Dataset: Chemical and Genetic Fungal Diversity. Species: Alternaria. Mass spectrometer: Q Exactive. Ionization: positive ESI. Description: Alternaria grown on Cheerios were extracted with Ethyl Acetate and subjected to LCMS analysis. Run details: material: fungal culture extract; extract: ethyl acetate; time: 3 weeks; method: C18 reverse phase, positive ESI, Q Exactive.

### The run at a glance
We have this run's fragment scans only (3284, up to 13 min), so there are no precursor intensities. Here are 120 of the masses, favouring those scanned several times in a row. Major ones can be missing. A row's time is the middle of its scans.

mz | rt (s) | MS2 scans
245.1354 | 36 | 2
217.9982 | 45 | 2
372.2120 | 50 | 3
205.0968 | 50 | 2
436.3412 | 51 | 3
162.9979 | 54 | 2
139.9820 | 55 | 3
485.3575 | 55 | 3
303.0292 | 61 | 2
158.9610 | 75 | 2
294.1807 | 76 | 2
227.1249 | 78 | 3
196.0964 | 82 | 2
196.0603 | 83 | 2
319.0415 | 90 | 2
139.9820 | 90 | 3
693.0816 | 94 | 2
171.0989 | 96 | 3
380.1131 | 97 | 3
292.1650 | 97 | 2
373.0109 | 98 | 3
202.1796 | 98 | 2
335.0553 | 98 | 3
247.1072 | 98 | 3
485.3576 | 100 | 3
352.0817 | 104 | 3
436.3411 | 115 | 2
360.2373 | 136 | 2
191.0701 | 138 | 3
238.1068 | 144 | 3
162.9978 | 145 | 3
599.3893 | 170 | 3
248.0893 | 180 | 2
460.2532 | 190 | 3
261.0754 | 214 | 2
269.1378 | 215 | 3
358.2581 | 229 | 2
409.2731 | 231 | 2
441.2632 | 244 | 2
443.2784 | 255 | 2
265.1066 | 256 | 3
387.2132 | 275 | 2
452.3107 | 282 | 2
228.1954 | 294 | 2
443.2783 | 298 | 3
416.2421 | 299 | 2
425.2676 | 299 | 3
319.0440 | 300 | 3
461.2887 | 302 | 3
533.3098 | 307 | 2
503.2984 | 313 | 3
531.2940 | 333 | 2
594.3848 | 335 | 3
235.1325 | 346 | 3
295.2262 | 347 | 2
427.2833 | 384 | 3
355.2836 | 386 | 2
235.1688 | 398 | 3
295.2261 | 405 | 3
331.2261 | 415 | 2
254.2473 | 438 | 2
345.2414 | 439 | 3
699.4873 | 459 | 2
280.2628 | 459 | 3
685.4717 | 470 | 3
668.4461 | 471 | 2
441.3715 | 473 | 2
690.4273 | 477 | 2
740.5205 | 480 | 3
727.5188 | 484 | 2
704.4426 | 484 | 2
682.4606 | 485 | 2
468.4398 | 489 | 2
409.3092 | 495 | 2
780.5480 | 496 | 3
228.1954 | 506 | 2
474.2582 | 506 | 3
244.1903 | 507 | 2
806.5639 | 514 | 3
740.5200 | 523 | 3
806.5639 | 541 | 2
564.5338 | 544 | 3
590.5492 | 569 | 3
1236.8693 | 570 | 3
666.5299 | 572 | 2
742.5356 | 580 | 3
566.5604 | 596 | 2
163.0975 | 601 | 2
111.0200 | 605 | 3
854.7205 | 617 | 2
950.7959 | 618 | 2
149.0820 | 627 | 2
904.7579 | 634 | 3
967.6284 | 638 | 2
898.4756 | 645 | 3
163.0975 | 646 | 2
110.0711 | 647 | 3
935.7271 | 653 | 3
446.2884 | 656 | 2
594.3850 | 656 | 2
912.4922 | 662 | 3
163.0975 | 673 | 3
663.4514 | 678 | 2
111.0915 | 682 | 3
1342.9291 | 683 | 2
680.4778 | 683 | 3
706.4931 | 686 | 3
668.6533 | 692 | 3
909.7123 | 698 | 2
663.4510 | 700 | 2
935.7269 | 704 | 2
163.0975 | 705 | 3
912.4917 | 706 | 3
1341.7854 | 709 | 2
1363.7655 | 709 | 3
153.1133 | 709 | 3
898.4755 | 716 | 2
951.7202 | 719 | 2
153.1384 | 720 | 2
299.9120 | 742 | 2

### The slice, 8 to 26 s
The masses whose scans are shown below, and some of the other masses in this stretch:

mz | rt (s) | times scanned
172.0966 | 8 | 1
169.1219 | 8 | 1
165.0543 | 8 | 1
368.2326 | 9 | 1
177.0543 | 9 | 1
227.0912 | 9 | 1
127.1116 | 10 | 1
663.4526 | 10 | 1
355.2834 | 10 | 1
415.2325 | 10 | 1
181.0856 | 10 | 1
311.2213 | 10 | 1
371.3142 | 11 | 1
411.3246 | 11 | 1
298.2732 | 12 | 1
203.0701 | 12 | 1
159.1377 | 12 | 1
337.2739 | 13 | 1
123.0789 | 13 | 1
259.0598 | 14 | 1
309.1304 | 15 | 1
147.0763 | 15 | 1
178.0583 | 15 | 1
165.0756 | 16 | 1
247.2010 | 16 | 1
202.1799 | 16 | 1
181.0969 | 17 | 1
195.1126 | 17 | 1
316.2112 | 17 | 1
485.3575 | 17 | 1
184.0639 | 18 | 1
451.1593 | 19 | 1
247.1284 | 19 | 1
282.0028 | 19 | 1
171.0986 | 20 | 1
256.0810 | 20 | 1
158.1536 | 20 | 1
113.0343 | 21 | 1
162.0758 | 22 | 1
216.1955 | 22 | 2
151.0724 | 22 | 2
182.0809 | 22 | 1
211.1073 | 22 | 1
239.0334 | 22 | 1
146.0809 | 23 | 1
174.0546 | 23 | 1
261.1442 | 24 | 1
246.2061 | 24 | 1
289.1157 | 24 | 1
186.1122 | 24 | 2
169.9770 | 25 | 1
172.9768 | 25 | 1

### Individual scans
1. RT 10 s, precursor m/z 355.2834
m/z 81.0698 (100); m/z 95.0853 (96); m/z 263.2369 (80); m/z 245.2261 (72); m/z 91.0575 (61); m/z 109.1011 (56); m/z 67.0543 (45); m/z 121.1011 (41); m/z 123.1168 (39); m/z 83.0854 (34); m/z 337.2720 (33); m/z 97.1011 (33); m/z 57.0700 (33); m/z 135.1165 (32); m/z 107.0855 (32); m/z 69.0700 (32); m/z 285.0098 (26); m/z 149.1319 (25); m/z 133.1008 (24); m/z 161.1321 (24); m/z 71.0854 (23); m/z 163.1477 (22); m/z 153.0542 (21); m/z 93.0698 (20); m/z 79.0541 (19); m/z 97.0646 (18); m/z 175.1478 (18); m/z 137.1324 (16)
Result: C21H39O4+; most likely C21H38O4 as [M+H]+. No structure assigned. Estimated probability 0.96.
Peaks:
- m/z 57.0700 C4H9+
- m/z 67.0543 C5H7+
- m/z 69.0700 C5H9+
- m/z 71.0854 C5H11+
- m/z 79.0541 C6H7+
- m/z 81.0698 C6H9+
- m/z 83.0854 C6H11+
- m/z 93.0698 C7H9+
- m/z 95.0853 C7H11+
- m/z 97.0646 C6H9O+
- m/z 97.1011 C7H13+
- m/z 107.0855 C8H11+
- m/z 109.1011 C8H13+
- m/z 121.1011 C9H13+
- m/z 123.1168 C9H15+
- m/z 133.1008 C10H13+
- m/z 135.1165 C10H15+
- m/z 137.1324 C10H17+
- m/z 149.1319 C11H17+
- m/z 153.0542 C8H9O3+
- m/z 161.1321 C12H17+
- m/z 163.1477 C12H19+
- m/z 175.1478 C13H19+
- m/z 245.2261 C18H29+
- m/z 263.2369 C18H31O+ (C3H8O3 lost)
- m/z 337.2720 C21H37O3+ (H2O lost)

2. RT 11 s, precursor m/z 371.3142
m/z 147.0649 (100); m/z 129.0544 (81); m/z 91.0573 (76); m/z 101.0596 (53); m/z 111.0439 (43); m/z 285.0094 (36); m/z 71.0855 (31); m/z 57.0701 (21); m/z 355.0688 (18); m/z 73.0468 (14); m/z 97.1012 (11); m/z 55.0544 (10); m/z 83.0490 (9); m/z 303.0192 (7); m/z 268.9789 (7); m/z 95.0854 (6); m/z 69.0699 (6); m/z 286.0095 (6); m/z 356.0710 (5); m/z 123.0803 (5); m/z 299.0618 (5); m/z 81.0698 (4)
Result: Tentatively Di(2-ethylhexyl) adipate, CCCCC(CC)COC(=O)CCCCC(=O)OCC(CC)CCCC (C22H42O4, [M+H]+). Estimated probability 0.62. Likely class: Fatty Acyls.
Peaks:
- m/z 55.0544 C4H7+
- m/z 57.0701 C4H9+
- m/z 69.0699 C5H9+
- m/z 71.0855 C5H11+
- m/z 81.0698 C6H9+
- m/z 83.0490 C5H7O+
- m/z 95.0854 C7H11+
- m/z 97.1012 C7H13+
- m/z 101.0596 C5H9O2+
- m/z 111.0439 C6H7O2+
- m/z 123.0803 C8H11O+
- m/z 129.0544 C6H9O3+
- m/z 147.0649 C6H11O4+
Structure candidates for C22H42O4 [M+H]+, most likely first:
- Di(2-ethylhexyl) adipate, CCCCC(CC)COC(=O)CCCCC(=O)OCC(CC)CCCC 0.62
- Dioctyl adipate, CCCCCCCCOC(=O)CCCCC(=O)OCCCCCCCC 0.07
- not listed 0.31

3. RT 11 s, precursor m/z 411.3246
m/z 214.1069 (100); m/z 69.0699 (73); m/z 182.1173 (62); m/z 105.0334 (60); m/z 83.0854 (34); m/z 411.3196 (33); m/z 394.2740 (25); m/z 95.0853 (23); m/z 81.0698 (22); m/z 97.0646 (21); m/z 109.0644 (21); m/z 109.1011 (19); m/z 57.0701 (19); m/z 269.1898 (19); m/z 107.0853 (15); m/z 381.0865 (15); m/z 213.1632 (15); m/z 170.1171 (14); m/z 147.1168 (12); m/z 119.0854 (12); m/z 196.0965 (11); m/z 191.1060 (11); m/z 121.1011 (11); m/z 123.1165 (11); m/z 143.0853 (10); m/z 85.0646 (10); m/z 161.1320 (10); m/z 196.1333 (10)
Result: Composition C28H43O2+; not identified further. A better scan would help confirm this. Estimated probability 0.92.
Peaks:
- m/z 57.0701 C4H9+
- m/z 69.0699 C5H9+
- m/z 81.0698 C6H9+
- m/z 83.0854 C6H11+
- m/z 85.0646 C5H9O+
- m/z 95.0853 C7H11+
- m/z 97.0646 C6H9O+
- m/z 105.0334 C7H5O+
- m/z 107.0853 C8H11+
- m/z 109.0644 C7H9O+
- m/z 109.1011 C8H13+
- m/z 119.0854 C9H11+
- m/z 121.1011 C9H13+
- m/z 123.1165 C9H15+
- m/z 143.0853 C11H11+
- m/z 147.1168 C11H15+
- m/z 161.1320 C12H17+
- m/z 191.1060 C12H15O2+
- m/z 213.1632 C16H21+
- m/z 269.1898 C19H25O+

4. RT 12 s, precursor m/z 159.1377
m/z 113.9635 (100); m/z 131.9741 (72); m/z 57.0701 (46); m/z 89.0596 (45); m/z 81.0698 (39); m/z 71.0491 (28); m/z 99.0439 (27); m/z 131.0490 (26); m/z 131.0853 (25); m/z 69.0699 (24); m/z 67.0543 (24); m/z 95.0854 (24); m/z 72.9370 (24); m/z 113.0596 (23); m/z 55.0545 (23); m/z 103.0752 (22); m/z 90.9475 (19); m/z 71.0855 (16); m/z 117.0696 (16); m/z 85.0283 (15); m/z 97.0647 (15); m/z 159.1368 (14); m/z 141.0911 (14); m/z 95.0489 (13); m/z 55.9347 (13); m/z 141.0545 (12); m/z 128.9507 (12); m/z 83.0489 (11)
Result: C9H19O2+; most likely C9H18O2 as [M+H]+. No structure assigned.

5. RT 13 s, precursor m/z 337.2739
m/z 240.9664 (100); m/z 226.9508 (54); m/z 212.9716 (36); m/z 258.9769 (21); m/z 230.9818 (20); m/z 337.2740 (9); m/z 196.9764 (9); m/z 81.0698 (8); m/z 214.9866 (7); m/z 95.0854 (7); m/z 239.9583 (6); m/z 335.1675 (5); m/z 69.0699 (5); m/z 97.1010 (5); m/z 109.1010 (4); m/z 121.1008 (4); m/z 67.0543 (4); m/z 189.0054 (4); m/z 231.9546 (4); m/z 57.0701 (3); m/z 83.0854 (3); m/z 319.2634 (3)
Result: Best ion formula, uncertain: C21H37O3+. A better scan would help confirm this. Some main peaks are unassigned, so the spectrum may be mixed.

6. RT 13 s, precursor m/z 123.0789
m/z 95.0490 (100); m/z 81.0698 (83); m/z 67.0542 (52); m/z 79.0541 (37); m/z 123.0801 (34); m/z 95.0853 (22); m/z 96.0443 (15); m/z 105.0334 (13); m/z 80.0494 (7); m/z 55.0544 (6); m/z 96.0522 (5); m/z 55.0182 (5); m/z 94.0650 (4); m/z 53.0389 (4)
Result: Small ions: 95.0853 C7H11+, 95.0490 C6H7O+, 81.0698 C6H9+, 80.0494 C5H6N+, 79.0541 C6H7+, 67.0542 C5H7+, 55.0544 C4H7+. Formula: undetermined. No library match.

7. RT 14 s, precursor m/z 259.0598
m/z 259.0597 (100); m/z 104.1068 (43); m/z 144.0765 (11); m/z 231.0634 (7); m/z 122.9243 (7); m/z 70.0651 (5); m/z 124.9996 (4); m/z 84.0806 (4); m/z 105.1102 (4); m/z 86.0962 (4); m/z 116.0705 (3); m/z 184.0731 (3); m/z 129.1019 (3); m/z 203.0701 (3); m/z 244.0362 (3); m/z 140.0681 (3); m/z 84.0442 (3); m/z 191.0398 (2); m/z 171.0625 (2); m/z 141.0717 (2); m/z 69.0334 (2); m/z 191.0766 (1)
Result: Small ions: 144.0765 C5H10N3O2+, 116.0705 C5H10NO2+, 104.1068 C5H14NO+, 84.0806 C5H10N+, 84.0442 C4H6NO+, 70.0651 C4H8N+. Possible markers: 104.1068 (choline). Formula: undetermined. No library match.

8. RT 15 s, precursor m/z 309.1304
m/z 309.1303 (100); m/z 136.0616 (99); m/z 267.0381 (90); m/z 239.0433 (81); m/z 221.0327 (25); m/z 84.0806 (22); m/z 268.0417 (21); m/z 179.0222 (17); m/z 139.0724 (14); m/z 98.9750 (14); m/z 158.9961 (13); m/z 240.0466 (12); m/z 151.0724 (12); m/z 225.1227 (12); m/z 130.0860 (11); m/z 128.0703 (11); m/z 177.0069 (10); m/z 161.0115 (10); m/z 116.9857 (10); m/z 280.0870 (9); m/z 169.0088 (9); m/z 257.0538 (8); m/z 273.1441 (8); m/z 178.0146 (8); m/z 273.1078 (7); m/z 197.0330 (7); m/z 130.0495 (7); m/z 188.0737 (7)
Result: Likely NECA, CCNC(=O)C1OC(n2cnc3c(N)ncnc32)C(O)C1O or a close isomer (C12H16N6O4, [M+H]+).

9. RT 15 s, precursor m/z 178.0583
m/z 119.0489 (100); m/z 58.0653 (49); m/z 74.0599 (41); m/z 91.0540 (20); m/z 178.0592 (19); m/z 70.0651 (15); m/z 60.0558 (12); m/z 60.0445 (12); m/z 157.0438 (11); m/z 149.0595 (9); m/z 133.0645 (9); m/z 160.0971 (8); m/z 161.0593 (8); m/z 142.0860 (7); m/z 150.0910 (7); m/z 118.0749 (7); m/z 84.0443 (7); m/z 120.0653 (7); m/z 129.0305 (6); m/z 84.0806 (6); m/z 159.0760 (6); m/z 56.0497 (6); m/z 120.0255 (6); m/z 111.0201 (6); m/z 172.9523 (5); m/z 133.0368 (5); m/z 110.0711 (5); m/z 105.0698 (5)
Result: Composition C6H9N3NaO2+; not identified further. This ion alone may not settle the call.

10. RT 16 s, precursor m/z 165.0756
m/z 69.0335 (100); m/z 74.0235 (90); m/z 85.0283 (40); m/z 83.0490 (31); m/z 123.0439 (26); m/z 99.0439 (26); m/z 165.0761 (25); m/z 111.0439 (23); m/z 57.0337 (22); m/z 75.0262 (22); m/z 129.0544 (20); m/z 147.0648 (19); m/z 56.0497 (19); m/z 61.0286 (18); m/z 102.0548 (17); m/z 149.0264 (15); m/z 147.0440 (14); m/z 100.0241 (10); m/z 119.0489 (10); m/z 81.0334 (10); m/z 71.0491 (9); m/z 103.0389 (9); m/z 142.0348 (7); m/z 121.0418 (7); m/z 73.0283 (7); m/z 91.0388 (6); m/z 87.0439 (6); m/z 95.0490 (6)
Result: Composition C6H13O5+; not identified further. Estimated probability 1.00.
Peaks:
- m/z 57.0337 C3H5O+
- m/z 61.0286 C2H5O2+
- m/z 69.0335 C4H5O+
- m/z 71.0491 C4H7O+ (C2H6O4 lost)
- m/z 73.0283 C3H5O2+ (C3H8O3 lost)
- m/z 81.0334 C5H5O+
- m/z 83.0490 C5H7O+
- m/z 85.0283 C4H5O2+
- m/z 87.0439 C4H7O2+ (C2H6O3 lost)
- m/z 91.0388 C3H7O3+ (C3H6O2 lost)
- m/z 99.0439 C5H7O2+
- m/z 103.0389 C4H7O3+ (C2H6O2 lost)
- m/z 111.0439 C6H7O2+ (3 H2O lost)
- m/z 129.0544 C6H9O3+ (2 H2O lost)
- m/z 147.0648 C6H11O4+ (H2O lost)
- m/z 165.0761 C6H13O5+ precursor
Structure candidates, most likely first:
- Mannitol, OCC(O)C(O)C(O)C(O)CO as [M+H-H2O]+ 0.09
- 1,5-anhydro-glucitol, OCC1OCC(O)C(O)C1O as [M+H]+ 0.09
- 2-[(1R)-1,2-dihydroxyethyl]oxolane-3,4-diol, OCC(O)C1OCC(O)C1O as [M+H]+ 0.07
- 3,4,5-trihydroxy-2-(hydroxymethyl)pentanal, O=CC(CO)C(O)C(O)CO as [M+H]+ 0.05
- not listed 0.70

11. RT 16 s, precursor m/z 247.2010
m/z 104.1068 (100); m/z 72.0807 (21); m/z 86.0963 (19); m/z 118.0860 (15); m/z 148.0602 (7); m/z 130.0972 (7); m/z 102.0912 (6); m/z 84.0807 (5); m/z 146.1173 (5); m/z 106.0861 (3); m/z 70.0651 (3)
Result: Best ion formula, uncertain: C12H27N2O3+. Estimated probability 0.70.
Peaks:
- m/z 72.0807 C4H10N+
- m/z 84.0807 C5H10N+
- m/z 86.0963 C5H12N+
- m/z 102.0912 C5H12NO+
- m/z 104.1068 C5H14NO+
- m/z 118.0860 C5H12NO2+
- m/z 146.1173 C7H16NO2+

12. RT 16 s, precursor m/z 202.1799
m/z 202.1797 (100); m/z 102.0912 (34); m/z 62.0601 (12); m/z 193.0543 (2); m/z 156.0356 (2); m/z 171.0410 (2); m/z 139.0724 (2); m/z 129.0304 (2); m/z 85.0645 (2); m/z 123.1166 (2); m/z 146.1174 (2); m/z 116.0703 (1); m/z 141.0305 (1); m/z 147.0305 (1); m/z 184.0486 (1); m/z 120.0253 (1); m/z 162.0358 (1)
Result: [M+H]+ of C11H23NO2; a weak lead is 4-Hydroxy-1-(2-hydroxyethyl)-2,2,6,6-tetramethylpiperidine, CC1(C)CC(O)CC(C)(C)N1CCO or something close to it. A better scan would help confirm this. Estimated probability 0.69.
Peaks:
- m/z 62.0601 C2H8NO+
- m/z 85.0645 C5H9O+
- m/z 102.0912 C5H12NO+
- m/z 123.1166 C9H15+
- m/z 146.1174 C7H16NO2+ (C4H8 lost)
- m/z 202.1797 C11H24NO2+ precursor
Structure candidates for C11H23NO2 [M+H]+, most likely first:
- 4-Hydroxy-1-(2-hydroxyethyl)-2,2,6,6-tetramethylpiperidine, CC1(C)CC(O)CC(C)(C)N1CCO 0.46
- not listed 0.54

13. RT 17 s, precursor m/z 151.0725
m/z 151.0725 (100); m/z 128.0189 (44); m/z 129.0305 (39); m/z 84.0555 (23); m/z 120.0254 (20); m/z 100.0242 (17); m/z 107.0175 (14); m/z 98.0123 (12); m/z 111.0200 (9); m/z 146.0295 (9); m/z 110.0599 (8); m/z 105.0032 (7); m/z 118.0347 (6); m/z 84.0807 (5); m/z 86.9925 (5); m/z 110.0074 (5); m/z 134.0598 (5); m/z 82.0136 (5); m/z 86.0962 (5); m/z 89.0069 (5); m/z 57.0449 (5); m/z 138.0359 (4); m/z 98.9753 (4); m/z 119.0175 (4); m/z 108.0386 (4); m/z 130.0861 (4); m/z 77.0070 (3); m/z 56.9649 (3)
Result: Small ions: 110.0599 C6H8NO+, 84.0807 C5H10N+, 84.0555 C3H6N3+, 57.0449 C2H5N2+. Formula: undetermined. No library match.

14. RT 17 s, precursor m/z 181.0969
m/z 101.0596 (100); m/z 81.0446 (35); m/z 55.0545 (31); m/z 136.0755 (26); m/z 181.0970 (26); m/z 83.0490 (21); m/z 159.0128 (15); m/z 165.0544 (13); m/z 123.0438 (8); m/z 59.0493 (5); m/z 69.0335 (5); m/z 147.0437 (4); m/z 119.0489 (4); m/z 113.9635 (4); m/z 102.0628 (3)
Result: Best ion formula, uncertain: C9H13N2O2+. Estimated probability 0.80.
Peaks:
- m/z 55.0545 C4H7+
- m/z 59.0493 C3H7O+
- m/z 69.0335 C4H5O+
- m/z 81.0446 C4H5N2+
- m/z 83.0490 C5H7O+ (C4H6N2O lost)
- m/z 101.0596 C5H9O2+ (C4H4N2 lost)
- m/z 119.0489 C8H7O+ (CH6N2O lost)
- m/z 123.0438 C7H7O2+ (C2H6N2 lost)
- m/z 136.0755 C8H10NO+ (CH3NO lost)
- m/z 181.0970 C9H13N2O2+ precursor

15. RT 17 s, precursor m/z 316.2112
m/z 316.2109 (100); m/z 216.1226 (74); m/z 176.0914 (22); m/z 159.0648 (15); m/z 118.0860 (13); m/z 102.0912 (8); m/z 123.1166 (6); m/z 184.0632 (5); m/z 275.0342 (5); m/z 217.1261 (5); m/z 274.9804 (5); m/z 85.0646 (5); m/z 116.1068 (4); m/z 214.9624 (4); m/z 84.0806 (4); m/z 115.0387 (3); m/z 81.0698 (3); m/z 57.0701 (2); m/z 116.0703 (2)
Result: Tentatively COC(=O)CCC(=O)OCCN1C(C)(C)CC(O)CC1(C)C (C16H29NO5, [M+H]+). Estimated probability 0.63.
Peaks:
- m/z 84.0806 C5H10N+
- m/z 85.0646 C5H9O+
- m/z 102.0912 C5H12NO+
- m/z 115.0387 C5H7O3+
- m/z 116.1068 C6H14NO+
- m/z 118.0860 C5H12NO2+
- m/z 123.1166 C9H15+
- m/z 159.0648 C7H11O4+
- m/z 176.0914 C7H14NO4+
- m/z 216.1226 C10H18NO4+
- m/z 316.2109 C16H30NO5+ precursor
Structure candidates for C16H29NO5 [M+H]+, most likely first:
- COC(=O)CCC(=O)OCCN1C(C)(C)CC(O)CC1(C)C 0.63
- C=C(CC(=O)OC)OOCCN1C(C)(C)CC(O)CC1(C)C 0.06
- COC(=O)CCC(=O)OCCN1C(C)(C)CCC(O)C1(C)C 0.03
- not listed 0.28

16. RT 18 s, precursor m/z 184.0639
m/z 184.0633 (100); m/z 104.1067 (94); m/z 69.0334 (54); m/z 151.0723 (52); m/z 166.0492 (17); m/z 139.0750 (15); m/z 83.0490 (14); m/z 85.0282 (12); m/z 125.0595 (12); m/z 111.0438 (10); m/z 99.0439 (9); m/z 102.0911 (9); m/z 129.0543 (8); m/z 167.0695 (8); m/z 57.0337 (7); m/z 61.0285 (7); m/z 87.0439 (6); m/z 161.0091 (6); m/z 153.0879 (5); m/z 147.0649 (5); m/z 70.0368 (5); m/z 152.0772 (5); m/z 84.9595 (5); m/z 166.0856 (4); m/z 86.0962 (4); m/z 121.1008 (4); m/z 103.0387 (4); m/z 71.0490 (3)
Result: Tentatively choline sulfate, C[N+](C)(C)CCOS(=O)(=O)[O-] (C5H13NO4S, [M+H]+). A better scan would help confirm this. Estimated probability 0.66.
Peaks:
- m/z 57.0337 C3H5O+
- m/z 61.0285 C2H5O2+
- m/z 69.0334 C4H5O+
- m/z 83.0490 C5H7O+
- m/z 85.0282 C4H5O2+
- m/z 86.0962 C5H12N+ (H2O4S lost)
- m/z 87.0439 C4H7O2+
- m/z 99.0439 C5H7O2+
- m/z 102.0911 C5H12NO+ (H2O3S lost)
- m/z 104.1067 C5H14NO+ (SO3 lost)
- m/z 184.0633 C5H14NO4S+ precursor
Structure candidates for C5H13NO4S [M+H]+, most likely first:
- choline sulfate, C[N+](C)(C)CCOS(=O)(=O)[O-] 0.66
- not listed 0.34

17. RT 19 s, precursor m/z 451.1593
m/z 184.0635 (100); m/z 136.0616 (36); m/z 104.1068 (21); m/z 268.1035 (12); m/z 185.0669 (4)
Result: Small ions: 136.0616 C5H6N5+, 104.1068 C5H14NO+. Possible markers: 136.0616 (protonated adenine), 104.1068 (choline). Formula: undetermined. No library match.

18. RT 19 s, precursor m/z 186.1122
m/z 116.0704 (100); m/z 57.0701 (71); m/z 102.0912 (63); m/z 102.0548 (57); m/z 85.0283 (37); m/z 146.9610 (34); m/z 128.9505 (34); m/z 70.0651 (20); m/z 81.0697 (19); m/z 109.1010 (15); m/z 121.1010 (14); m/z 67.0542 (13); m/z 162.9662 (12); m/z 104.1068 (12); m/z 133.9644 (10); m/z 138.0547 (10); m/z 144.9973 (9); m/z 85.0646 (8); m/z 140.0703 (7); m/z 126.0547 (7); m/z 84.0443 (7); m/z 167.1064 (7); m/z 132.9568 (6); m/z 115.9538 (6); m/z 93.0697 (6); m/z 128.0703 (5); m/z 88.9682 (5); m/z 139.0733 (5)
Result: C9H16NO3+; most likely C9H15NO3 as [M+H]+. No structure assigned. Estimated probability 0.76.
Peaks:
- m/z 57.0701 C4H9+
- m/z 67.0542 C5H7+
- m/z 70.0651 C4H8N+
- m/z 81.0697 C6H9+
- m/z 84.0443 C4H6NO+
- m/z 85.0283 C4H5O2+
- m/z 85.0646 C5H9O+
- m/z 93.0697 C7H9+ (C2H7NO3 lost)
- m/z 102.0548 C4H8NO2+ (C5H8O lost)
- m/z 102.0912 C5H12NO+ (C4H4O2 lost)
- m/z 104.1068 C5H14NO+ (C4H2O2 lost)
- m/z 109.1010 C8H13+ (CH3NO3 lost)
- m/z 116.0704 C5H10NO2+ (C4H6O lost)
- m/z 126.0547 C6H8NO2+ (C3H8O lost)
- m/z 128.0703 C6H10NO2+ (C3H6O lost)
- m/z 138.0547 C7H8NO2+
- m/z 140.0703 C7H10NO2+ (C2H6O lost)
Structure candidates for C9H15NO3 [M+H]+, most likely first:
- CC(=O)CC(=O)NC(=O)CC(C)C (in silico) 0.07
- 2-methyl-N-(3-oxobutanoyl)butanamide, CCC(C)C(=O)NC(=O)CC(C)=O 0.06
- N-(3-oxobutanoyl)pentanamide, CCCCC(=O)NC(=O)CC(C)=O 0.04
- not listed 0.83

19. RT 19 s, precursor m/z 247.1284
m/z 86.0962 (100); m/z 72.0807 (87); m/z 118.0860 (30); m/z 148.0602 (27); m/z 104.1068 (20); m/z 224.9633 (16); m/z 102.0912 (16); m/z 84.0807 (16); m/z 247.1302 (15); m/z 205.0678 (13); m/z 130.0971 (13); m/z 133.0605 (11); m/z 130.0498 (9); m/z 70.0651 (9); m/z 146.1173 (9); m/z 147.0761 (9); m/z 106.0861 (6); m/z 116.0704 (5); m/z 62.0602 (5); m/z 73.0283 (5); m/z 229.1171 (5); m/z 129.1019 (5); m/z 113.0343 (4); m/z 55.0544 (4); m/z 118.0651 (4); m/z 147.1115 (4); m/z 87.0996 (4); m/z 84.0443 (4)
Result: C10H19N2O5+; most likely C10H18N2O5 as [M+H]+. No structure assigned. Estimated probability 0.94. Likely class: Carboxylic acids and derivatives.
Peaks:
- m/z 55.0544 C4H7+
- m/z 62.0602 C2H8NO+
- m/z 70.0651 C4H8N+
- m/z 72.0807 C4H10N+
- m/z 73.0283 C3H5O2+
- m/z 84.0807 C5H10N+
- m/z 86.0962 C5H12N+
- m/z 102.0912 C5H12NO+
- m/z 104.1068 C5H14NO+
- m/z 106.0861 C4H12NO2+
- m/z 113.0343 C4H5N2O2+
- m/z 116.0704 C5H10NO2+
- m/z 118.0860 C5H12NO2+
- m/z 129.1019 C6H13N2O+
- m/z 130.0498 C5H8NO3+
- m/z 133.0605 C4H9N2O3+
- m/z 146.1173 C7H16NO2+
- m/z 147.0761 C5H11N2O3+
- m/z 148.0602 C5H10NO4+ (C5H9NO lost)
- m/z 229.1171 C10H17N2O4+ (H2O lost)
- m/z 247.1302 C10H19N2O5+ precursor

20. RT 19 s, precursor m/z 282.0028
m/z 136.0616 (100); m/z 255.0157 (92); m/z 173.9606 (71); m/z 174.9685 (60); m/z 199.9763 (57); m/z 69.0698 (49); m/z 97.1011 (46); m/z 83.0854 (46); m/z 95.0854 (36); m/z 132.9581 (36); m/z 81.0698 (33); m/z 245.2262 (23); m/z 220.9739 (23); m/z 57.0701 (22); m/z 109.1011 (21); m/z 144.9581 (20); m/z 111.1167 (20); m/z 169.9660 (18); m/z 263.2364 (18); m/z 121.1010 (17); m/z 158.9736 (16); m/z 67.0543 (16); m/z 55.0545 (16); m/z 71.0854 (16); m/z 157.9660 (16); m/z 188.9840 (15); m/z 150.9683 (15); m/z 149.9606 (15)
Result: Reads as iron adduct ion (FeC7H14O8+). Estimated probability 0.86.

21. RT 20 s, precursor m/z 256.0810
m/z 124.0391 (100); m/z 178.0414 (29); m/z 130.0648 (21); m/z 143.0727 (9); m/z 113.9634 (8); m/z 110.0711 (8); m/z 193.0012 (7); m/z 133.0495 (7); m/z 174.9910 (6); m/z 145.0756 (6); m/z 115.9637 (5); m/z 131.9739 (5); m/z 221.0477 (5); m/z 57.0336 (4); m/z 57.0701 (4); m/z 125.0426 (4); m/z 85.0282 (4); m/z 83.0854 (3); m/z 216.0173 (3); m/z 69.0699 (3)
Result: C11H14NO6+; most likely C11H13NO6 as [M+H]+. No structure assigned. A better scan would help confirm this. Estimated probability 0.81.
Peaks:
- m/z 57.0336 C3H5O+
- m/z 124.0391 C6H6NO2+
- m/z 130.0648 C9H8N+
- m/z 133.0495 C5H9O4+
Structure candidates for C11H13NO6 [M+H]+, most likely first:
- ribosylnicotinic acid, O=C([O-])c1ccc[n+](C2OC(CO)C(O)C2O)c1 0.35
- O=C([O-])c1ccc[n+](C2OCC(O)C(O)C2O)c1 0.06
- O=C(OC1OC(CO)C(O)C1O)c1cccnc1 0.05
- not listed 0.54

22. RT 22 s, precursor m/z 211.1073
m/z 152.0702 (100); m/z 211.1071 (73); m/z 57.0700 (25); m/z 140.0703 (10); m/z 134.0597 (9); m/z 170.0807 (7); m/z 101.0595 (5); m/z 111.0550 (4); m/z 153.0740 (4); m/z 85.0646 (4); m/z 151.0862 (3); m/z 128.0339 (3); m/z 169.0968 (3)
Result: Composition C10H15N2O3+; not identified further. Estimated probability 1.00.
Peaks:
- m/z 57.0700 C4H9+
- m/z 101.0595 C5H9O2+
- m/z 111.0550 C5H7N2O+
- m/z 134.0597 C8H8NO+ (C2H7NO2 lost)
- m/z 140.0703 C7H10NO2+ (C3H5NO lost)
- m/z 152.0702 C8H10NO2+ (C2H5NO lost)
- m/z 170.0807 C8H12NO3+ (C2H3N lost)
- m/z 211.1071 C10H15N2O3+ precursor
Structure candidates for C10H14N2O3 [M+H]+, most likely first:
- CC(=O)NCc1c(CO)cnc(C)c1O 0.14
- CC(=O)NCc1c(O)c(=O)cc(C)n1C 0.05
- not listed 0.81

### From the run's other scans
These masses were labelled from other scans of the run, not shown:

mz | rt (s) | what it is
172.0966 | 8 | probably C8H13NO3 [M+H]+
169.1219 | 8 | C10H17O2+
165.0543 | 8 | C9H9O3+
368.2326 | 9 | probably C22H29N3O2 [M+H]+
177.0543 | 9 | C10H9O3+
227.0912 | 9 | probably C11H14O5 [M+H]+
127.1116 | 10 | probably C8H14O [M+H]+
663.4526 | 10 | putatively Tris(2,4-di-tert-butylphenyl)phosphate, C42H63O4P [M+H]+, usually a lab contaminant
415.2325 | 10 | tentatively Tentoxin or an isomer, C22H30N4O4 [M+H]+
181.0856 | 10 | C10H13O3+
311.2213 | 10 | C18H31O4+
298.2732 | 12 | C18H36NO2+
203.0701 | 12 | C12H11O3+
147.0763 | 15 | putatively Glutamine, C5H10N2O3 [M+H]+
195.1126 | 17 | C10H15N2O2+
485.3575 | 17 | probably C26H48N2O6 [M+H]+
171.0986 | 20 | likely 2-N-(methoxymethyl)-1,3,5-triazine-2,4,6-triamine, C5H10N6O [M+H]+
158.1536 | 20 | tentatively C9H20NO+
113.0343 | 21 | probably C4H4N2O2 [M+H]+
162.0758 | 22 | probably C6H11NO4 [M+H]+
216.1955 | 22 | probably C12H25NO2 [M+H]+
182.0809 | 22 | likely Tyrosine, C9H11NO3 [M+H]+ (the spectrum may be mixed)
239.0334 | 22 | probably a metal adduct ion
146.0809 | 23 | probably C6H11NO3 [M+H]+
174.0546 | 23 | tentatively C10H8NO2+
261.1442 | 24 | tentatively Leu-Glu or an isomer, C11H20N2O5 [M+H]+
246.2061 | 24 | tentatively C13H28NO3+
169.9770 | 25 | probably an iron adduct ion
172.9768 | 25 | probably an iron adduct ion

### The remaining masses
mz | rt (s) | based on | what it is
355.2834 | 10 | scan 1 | probably C21H38O4 [M+H]+
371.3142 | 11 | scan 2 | tentatively Di(2-ethylhexyl) adipate, C22H42O4 [M+H]+, usually a lab contaminant
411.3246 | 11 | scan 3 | probably C28H43O2+
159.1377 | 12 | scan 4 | probably C9H18O2 [M+H]+
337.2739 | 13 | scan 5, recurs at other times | tentatively C21H37O3+ (the spectrum may be mixed) (perhaps background, or a peak's tail)
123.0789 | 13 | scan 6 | unassigned
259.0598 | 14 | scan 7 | unassigned
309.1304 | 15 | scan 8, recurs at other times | likely NECA or an isomer, C12H16N6O4 [M+H]+ (perhaps background, or a peak's tail)
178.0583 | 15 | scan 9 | probably C6H9N3NaO2+
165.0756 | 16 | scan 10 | C6H13O5+
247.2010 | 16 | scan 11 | tentatively C12H27N2O3+
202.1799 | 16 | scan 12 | tentatively 4-Hydroxy-1-(2-hydroxyethyl)-2,2,6,6-tetramethylpiperidine or an isomer, C11H23NO2 [M+H]+, usually a lab contaminant
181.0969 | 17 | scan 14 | tentatively C9H13N2O2+
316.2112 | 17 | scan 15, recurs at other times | tentatively COC(=O)CCC(=O)OCCN1C(C)(C)CC(O)CC1(C)C, C16H29NO5 [M+H]+, usually a lab contaminant (perhaps background, or a peak's tail)
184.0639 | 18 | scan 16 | tentatively choline sulfate, C5H13NO4S [M+H]+
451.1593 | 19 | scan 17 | unassigned
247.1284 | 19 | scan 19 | probably C10H18N2O5 [M+H]+
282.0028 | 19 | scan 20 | probably an iron adduct ion
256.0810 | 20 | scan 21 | probably C11H13NO6 [M+H]+
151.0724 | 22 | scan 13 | unassigned
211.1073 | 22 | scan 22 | C10H15N2O3+
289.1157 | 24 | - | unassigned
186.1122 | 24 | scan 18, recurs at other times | probably C9H15NO3 [M+H]+ (perhaps background, or a peak's tail)